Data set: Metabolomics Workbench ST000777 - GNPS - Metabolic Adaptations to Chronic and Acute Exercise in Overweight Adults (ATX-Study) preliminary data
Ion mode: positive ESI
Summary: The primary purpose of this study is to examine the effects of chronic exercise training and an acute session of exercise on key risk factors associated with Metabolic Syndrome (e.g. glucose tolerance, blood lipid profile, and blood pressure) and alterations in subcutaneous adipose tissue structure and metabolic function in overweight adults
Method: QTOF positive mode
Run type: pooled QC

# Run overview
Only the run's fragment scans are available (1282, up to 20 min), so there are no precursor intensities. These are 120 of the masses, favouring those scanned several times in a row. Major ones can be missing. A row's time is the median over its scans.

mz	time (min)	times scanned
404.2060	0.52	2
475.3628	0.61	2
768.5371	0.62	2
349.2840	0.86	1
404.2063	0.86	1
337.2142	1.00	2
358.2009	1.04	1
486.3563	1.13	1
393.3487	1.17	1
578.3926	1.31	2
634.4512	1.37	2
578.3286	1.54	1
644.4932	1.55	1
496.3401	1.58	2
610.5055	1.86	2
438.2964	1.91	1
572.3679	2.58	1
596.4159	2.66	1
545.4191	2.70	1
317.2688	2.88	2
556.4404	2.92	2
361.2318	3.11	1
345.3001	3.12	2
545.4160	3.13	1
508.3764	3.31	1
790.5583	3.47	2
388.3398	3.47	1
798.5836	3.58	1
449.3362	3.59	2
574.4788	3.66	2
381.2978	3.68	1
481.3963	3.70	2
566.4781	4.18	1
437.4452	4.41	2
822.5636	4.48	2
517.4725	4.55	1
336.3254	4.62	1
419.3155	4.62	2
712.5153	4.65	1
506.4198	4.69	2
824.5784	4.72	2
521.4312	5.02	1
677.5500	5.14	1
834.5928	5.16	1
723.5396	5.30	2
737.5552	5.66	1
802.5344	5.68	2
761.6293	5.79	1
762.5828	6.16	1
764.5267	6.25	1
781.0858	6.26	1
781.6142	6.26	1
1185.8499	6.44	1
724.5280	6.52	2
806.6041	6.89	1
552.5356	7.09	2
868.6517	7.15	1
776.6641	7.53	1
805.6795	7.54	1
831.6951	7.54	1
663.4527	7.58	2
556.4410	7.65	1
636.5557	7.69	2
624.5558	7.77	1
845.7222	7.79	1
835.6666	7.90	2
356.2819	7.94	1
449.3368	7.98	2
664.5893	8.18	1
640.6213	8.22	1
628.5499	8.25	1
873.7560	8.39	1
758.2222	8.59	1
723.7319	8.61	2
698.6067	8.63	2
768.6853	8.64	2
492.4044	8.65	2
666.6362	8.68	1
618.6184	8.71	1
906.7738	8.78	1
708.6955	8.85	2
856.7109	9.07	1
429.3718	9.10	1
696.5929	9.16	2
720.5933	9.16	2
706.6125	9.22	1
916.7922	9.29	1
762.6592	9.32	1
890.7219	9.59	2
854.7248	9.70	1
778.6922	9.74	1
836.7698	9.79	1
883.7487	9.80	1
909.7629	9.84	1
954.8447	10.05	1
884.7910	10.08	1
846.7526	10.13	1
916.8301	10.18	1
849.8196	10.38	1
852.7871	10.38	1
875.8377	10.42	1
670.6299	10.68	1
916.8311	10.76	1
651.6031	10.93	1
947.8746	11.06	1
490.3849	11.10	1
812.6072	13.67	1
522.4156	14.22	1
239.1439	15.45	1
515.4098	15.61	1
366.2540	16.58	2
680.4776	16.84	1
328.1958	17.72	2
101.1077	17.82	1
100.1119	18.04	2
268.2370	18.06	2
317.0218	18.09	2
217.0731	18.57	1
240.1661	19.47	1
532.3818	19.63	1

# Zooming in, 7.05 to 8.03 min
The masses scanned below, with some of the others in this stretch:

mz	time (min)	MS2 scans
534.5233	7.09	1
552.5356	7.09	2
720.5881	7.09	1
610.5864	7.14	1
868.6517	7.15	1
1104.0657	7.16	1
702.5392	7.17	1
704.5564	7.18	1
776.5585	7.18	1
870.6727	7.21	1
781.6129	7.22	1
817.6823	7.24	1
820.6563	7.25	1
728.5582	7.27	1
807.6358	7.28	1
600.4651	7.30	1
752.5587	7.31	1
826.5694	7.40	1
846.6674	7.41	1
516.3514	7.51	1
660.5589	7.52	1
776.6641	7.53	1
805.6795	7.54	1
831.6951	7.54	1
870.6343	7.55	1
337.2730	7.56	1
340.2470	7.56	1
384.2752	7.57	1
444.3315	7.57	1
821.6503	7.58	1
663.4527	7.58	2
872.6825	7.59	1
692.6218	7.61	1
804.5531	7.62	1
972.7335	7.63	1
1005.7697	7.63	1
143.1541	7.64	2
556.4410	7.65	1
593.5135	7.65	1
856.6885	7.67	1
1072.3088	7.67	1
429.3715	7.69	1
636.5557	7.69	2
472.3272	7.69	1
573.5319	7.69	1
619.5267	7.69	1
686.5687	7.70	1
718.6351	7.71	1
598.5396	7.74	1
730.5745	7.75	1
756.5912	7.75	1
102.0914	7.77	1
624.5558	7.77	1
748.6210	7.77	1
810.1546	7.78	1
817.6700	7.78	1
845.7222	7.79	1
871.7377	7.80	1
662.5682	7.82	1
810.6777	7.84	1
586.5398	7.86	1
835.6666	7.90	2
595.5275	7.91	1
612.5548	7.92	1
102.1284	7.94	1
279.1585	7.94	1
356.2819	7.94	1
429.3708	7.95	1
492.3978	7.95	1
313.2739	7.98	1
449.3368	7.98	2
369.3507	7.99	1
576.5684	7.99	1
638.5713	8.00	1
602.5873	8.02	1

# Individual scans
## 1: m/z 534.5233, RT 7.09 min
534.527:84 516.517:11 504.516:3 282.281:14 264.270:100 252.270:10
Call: ceramide; Cer 18:1;O2/17:0; C35H69NO3; [M+H-H2O]+.
Assigned peaks:
- 252.270 C17H34N+
- 264.270 C18H34N+
- 282.281 C18H36NO+
- 516.517 C35H66NO+ (loss of H2O)
- 534.527 C35H68NO2+ (precursor)

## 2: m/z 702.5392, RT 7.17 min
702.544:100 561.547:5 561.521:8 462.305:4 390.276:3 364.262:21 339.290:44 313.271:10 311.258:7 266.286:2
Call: Likely formula C39H76NO7P ([M+H]+, ion C39H77NO7P+).
Assigned peaks:
- 266.286 C18H36N+
- 311.258 C19H35O3+
- 339.290 C21H39O3+
- 364.262 C18H39NO4P+
- 702.544 C39H77NO7P+ (precursor)

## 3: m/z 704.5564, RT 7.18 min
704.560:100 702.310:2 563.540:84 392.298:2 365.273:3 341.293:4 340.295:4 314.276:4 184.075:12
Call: Composition C39H79NO7P+; not identified further. Class: Glycerophospholipids.
Assigned peaks:
- 563.540 C37H71O3+
- 704.560 C39H79NO7P+ (precursor)

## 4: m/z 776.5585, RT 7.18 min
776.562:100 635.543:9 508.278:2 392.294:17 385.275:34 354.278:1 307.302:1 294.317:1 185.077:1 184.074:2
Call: Composition C45H79NO7P+; not identified further.
Assigned peaks:
- 184.074 C5H15NO4P+
- 294.317 C20H40N+
- 635.543 C43H71O3+
- 776.562 C45H79NO7P+ (precursor)

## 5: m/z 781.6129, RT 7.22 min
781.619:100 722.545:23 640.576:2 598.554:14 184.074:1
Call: Likely formula C43H87N2O6P ([M+Na]+, ion C43H87N2NaO6P+). Class: Sphingolipids.
Assigned peaks:
- 722.545 C40H78NNaO6P+ (loss of C3H9N)
- 781.619 C43H87N2NaO6P+ (precursor)

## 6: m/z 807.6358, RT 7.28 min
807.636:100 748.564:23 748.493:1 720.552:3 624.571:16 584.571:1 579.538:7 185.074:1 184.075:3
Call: Lipid SM 40:2;O2 (C45H89N2O6P, [M+Na]+); chains and positions are not fixed.
Assigned peaks:
- 748.564 C42H80NNaO6P+ (loss of C3H9N)
- 807.636 C45H89N2NaO6P+ (precursor)

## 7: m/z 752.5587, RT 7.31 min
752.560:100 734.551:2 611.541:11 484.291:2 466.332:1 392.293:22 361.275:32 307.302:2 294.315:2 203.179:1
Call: Lipid PE O-38:5 (C43H78NO7P, [M+H]+); chains and positions are not fixed.
Assigned peaks:
- 307.302 C21H39O+
- 361.275 C23H37O3+
- 392.293 C20H43NO4P+
- 611.541 C41H71O3+
- 734.551 C43H77NO6P+ (loss of H2O)
- 752.560 C43H79NO7P+ (precursor)

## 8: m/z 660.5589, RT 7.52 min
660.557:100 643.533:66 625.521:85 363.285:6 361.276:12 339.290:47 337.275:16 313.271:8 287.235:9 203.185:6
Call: diacylglycerol; DG 38:5; C41H70O5; [M+NH4]+. Sum composition; the individual chains are not resolved.
Assigned peaks:
- 337.275 C21H37O3+
- 339.290 C21H39O3+
- 361.276 C23H37O3+
- 625.521 C41H69O4+ (loss of H2O + NH3)
- 643.533 C41H71O5+ (loss of NH3)
- 660.557 C41H74NO5+ (precursor)

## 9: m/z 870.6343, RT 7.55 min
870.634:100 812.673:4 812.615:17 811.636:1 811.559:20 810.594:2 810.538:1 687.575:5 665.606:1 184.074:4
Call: Ion formula probably C50H90NNaO7P+. A better scan would help confirm this.
Assigned peaks:
- 811.636 C49H89NaO5P+ (loss of CHNO2)
- 812.615 C50H85O6P+•
- 870.634 C50H90NNaO7P+ (precursor)

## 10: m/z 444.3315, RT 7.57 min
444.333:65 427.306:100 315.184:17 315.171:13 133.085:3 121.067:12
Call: [M+NH4]+ of C24H42O6; best candidate, uncertain: CC(C)(C)CC(C)(C)c1ccc(OCCOCCOCCOCCOCCO)cc1. A better scan would help confirm this.
Ranked candidates for C24H42O6 [M+NH4]+:
- CC(C)(C)CC(C)(C)c1ccc(OCCOCCOCCOCCOCCO)cc1 (0.69)
- something else (0.31)
Assigned peaks:
- 427.306 C24H43O6+ (loss of NH3)
- 444.333 C24H46NO6+ (precursor)

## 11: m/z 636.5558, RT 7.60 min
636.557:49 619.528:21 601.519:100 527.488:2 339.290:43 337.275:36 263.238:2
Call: The fragments point to diacylglycerol: DG 18:1_18:2, C39H70O5, [M+NH4]+.
Assigned peaks:
- 337.275 C21H37O3+
- 339.290 C21H39O3+
- 601.519 C39H69O4+ (loss of H2O + NH3)
- 636.557 C39H74NO5+ (precursor)

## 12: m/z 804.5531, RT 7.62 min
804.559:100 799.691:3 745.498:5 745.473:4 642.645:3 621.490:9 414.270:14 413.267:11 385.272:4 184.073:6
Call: Ion formula probably C46H79NO8P+.
Assigned peaks:
- 385.272 C18H42O6P+
- 413.267 C19H42O7P+
- 804.559 C46H79NO8P+ (precursor)

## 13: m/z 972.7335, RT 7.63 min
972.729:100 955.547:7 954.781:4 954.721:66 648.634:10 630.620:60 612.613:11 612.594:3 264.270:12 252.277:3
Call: Formula C54H101NO13 ([M+H]+), rings plus double bonds: 5. No structure assigned.
Assigned peaks:
- 264.270 C18H34N+
- 612.594 C38H78NO4+
- 612.613 C42H78NO+
- 630.620 C42H80NO2+
- 648.634 C42H82NO3+
- 972.729 C54H102NO13+ (precursor)

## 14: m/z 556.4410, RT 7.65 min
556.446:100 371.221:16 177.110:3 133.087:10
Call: Ion formula probably C28H62NO9+.

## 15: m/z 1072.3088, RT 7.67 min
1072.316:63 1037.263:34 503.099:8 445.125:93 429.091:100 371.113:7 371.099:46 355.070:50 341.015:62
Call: Likely siloxane background ion.

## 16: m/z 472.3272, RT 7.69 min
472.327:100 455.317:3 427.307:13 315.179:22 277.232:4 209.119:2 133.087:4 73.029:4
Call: Neutral losses: CH3NO to 427.307. By mass alone: 133.087 C6H13O3+, 73.029 C3H5O2+. Often a marker: 133.087 (polyethylene glycol unit); isomers are possible.

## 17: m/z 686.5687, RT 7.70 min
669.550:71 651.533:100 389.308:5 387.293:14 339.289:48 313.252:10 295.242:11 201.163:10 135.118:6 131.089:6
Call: DG 40:6, C43H72O5, [M+NH4]+; diacylglycerol by its class-specific fragments.
Assigned peaks:
- 135.118 C10H15+
- 313.252 C22H33O+
- 339.289 C21H39O3+
- 387.293 C25H39O3+
- 389.308 C25H41O3+
- 669.550 C43H73O5+ (loss of NH3)

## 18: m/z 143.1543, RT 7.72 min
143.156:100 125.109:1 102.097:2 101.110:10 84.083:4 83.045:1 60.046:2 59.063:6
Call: Ion formula probably C8H19N2+. Another ion of the same compound would help confirm this.

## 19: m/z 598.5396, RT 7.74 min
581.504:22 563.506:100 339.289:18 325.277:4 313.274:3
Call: Composition C36H72NO5+; not identified further.
Assigned peaks:
- 339.289 C21H39O3+
- 563.506 C36H67O4+ (loss of H2O + NH3)

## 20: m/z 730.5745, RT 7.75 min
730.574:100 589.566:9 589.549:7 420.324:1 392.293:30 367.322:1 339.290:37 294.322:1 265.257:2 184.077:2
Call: Composition C41H81NO7P+; not identified further.
Assigned peaks:
- 184.077 C12H10NO+
- 339.290 C21H39O3+
- 392.293 C20H43NO4P+
- 730.574 C41H81NO7P+ (precursor)

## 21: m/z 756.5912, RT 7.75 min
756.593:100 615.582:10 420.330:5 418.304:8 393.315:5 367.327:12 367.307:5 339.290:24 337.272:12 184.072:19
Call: Composition C43H83NO7P+; not identified further.

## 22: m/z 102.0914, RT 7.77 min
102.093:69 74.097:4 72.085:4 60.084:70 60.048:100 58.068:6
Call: Ion formula probably C5H12NO+.

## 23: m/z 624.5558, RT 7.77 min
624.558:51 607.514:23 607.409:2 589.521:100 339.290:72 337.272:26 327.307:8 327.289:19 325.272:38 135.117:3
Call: Likely formula C38H70O5 ([M+NH4]+, ion C38H74NO5+). Class: Glycerolipids.
Assigned peaks:
- 327.289 C20H39O3+
- 327.307 C24H39+
- 339.290 C21H39O3+
- 589.521 C38H69O4+ (loss of H2O + NH3)
- 624.558 C38H74NO5+ (precursor)

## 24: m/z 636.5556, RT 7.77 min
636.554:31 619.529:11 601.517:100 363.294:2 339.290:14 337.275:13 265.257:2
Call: Ion formula probably C39H74NO5+. Another ion of the same compound would help confirm this.

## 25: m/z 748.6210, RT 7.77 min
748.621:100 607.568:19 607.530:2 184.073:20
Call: Likely the lipid PC O-34:0 (C42H86NO7P, [M+H]+).
Assigned peaks:
- 184.073 C5H15NO4P+
- 607.568 C39H75O4+
- 748.621 C42H87NO7P+ (precursor)

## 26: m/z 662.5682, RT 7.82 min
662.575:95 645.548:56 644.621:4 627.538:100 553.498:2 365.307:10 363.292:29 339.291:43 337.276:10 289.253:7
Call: diacylglycerol; DG 18:1_20:3; C41H72O5; [M+NH4]+. Chain lengths come from the fragments; sn-positions and double-bond positions are open.
Assigned peaks:
- 289.253 C20H33O+
- 337.276 C21H37O3+
- 339.291 C21H39O3+
- 363.292 C23H39O3+
- 365.307 C23H41O3+
- 627.538 C41H71O4+ (loss of H2O + NH3)
- 645.548 C41H73O5+ (loss of NH3)
- 662.575 C41H76NO5+ (precursor)

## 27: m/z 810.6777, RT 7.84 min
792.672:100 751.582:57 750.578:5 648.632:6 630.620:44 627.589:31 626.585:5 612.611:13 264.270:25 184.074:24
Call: Tentatively the lipid HexCer 42:2;O2 (C48H91NO8, [M+H]+).
Assigned peaks:
- 264.270 C18H34N+
- 612.611 C42H78NO+
- 630.620 C42H80NO2+
- 648.632 C42H82NO3+
- 792.672 C48H90NO7+ (loss of H2O)

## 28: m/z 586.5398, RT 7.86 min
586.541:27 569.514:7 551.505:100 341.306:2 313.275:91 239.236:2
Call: Fragments are those of a diacylglycerol. Mass fits DG 16:0_16:0, C35H68O5, as [M+NH4]+.
Assigned peaks:
- 313.275 C19H37O3+
- 551.505 C35H67O4+ (loss of H2O + NH3)
- 569.514 C35H69O5+ (loss of NH3)
- 586.541 C35H72NO5+ (precursor)

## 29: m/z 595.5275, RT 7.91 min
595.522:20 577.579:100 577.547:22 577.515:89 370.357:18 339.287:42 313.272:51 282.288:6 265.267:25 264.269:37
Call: Composition C37H71O5+; not identified further.

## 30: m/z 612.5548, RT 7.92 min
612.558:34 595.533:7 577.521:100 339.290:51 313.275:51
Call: Fragments are those of a diacylglycerol. Mass fits DG 16:0_18:1, C37H70O5, as [M+NH4]+.
Assigned peaks:
- 313.275 C19H37O3+
- 339.290 C21H39O3+
- 577.521 C37H69O4+ (loss of H2O + NH3)
- 595.533 C37H71O5+ (loss of NH3)
- 612.558 C37H74NO5+ (precursor)

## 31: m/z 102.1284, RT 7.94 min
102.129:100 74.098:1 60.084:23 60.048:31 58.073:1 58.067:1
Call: Ion formula probably C6H16N+.

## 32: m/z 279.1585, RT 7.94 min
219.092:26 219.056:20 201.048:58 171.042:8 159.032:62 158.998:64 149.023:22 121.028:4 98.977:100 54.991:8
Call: Probably not a sample metabolite as such: calcium adduct ion, CaC10H27N2O4+.

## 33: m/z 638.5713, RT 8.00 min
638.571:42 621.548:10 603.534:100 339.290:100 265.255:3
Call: DG 18:1_18:1, C39H72O5, [M+NH4]+; diacylglycerol by its class-specific fragments. Chain lengths come from the fragments; sn-positions and double-bond positions are open.
Assigned peaks:
- 339.290 C21H39O3+
- 603.534 C39H71O4+ (loss of H2O + NH3)
- 621.548 C39H73O5+ (loss of NH3)
- 638.571 C39H76NO5+ (precursor)

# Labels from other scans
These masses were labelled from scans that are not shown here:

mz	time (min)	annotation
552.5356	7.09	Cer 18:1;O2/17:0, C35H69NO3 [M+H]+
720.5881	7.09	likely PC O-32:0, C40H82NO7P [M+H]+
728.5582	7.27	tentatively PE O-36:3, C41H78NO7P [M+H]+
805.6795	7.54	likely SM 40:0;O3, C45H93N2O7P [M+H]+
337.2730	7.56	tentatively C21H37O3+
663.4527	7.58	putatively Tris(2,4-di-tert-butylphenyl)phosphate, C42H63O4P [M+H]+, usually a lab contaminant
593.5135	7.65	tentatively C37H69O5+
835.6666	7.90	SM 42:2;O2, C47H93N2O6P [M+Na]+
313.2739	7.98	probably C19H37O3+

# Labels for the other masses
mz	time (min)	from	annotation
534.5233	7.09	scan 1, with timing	probably [M+H-H2O]+ of the molecule that gives 552.5356 (Cer 18:1;O2/17:0)
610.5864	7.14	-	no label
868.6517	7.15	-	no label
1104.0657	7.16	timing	probably [2M+H]+ of the molecule that gives 552.5356 (Cer 18:1;O2/17:0)
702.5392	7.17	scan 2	probably C39H76NO7P [M+H]+
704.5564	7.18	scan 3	C39H79NO7P+
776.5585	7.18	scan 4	C45H79NO7P+
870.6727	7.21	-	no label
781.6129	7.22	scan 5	probably C43H87N2O6P [M+Na]+
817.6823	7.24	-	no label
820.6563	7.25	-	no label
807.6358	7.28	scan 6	SM 40:2;O2, C45H89N2O6P [M+Na]+
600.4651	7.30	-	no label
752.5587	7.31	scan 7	PE O-38:5, C43H78NO7P [M+H]+
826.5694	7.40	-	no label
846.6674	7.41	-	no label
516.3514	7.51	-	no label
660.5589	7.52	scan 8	DG 38:5, C41H70O5 [M+NH4]+
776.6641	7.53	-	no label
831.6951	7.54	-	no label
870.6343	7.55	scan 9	tentatively C50H90NNaO7P+
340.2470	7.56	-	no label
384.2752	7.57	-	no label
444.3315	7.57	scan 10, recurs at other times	tentatively CC(C)(C)CC(C)(C)c1ccc(OCCOCCOCCOCCOCCO)cc1, C24H42O6 [M+NH4]+, usually a lab contaminant (perhaps background, or a peak's tail)
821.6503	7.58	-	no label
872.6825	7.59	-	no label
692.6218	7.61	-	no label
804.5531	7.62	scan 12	tentatively C46H79NO8P+
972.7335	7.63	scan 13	probably C54H101NO13 [M+H]+
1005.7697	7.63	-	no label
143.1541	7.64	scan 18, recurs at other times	tentatively C8H19N2+ (perhaps background, or a peak's tail)
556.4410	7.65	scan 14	tentatively C28H62NO9+
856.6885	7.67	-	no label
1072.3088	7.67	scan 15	probably a siloxane background ion
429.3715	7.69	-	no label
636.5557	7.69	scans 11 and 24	DG 18:1_18:2, C39H70O5 [M+NH4]+
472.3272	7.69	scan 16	no label
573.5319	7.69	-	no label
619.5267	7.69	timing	probably [M+H]+ of the molecule that gives 636.5557 (DG 18:1_18:2)
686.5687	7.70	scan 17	DG 40:6, C43H72O5 [M+NH4]+
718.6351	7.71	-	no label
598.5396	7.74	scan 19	C36H72NO5+
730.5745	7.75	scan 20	C41H81NO7P+
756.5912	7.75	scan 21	probably C43H83NO7P+
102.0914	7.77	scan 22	tentatively C5H12NO+
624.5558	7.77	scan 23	probably C38H70O5 [M+NH4]+
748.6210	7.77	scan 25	likely PC O-34:0, C42H86NO7P [M+H]+
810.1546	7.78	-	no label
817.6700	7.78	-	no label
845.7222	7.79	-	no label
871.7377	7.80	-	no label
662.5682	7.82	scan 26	DG 18:1_20:3, C41H72O5 [M+NH4]+
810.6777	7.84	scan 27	tentatively HexCer 42:2;O2, C48H91NO8 [M+H]+
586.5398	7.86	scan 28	DG 16:0_16:0, C35H68O5 [M+NH4]+
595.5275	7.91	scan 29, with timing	probably [M+H]+ of the molecule that gives 612.5548 (DG 16:0_18:1)
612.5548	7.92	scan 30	DG 16:0_18:1, C37H70O5 [M+NH4]+
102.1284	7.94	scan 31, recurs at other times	tentatively C6H16N+ (perhaps background, or a peak's tail)
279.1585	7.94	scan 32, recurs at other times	probably a calcium adduct ion (perhaps background, or a peak's tail)
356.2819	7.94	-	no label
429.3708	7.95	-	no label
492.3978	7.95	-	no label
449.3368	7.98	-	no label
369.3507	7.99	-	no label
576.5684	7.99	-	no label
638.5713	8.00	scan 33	DG 18:1_18:1, C39H72O5 [M+NH4]+
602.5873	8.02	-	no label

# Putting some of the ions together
- At 7.09 min, 3 masses probably come from one molecule, Cer 18:1;O2/17:0 (C35H69NO3): 552.5356 [M+H]+, 534.5233 [M+H-H2O]+ and 1104.0657 [2M+H]+.
- At 7.69 min, 2 masses probably come from one molecule, DG 18:1_18:2 (C39H70O5): 636.5557 [M+NH4]+ and 619.5267 [M+H]+.
- At 7.92 min, 2 masses probably come from one molecule, DG 16:0_18:1 (C37H70O5): 612.5548 [M+NH4]+ and 595.5275 [M+H]+.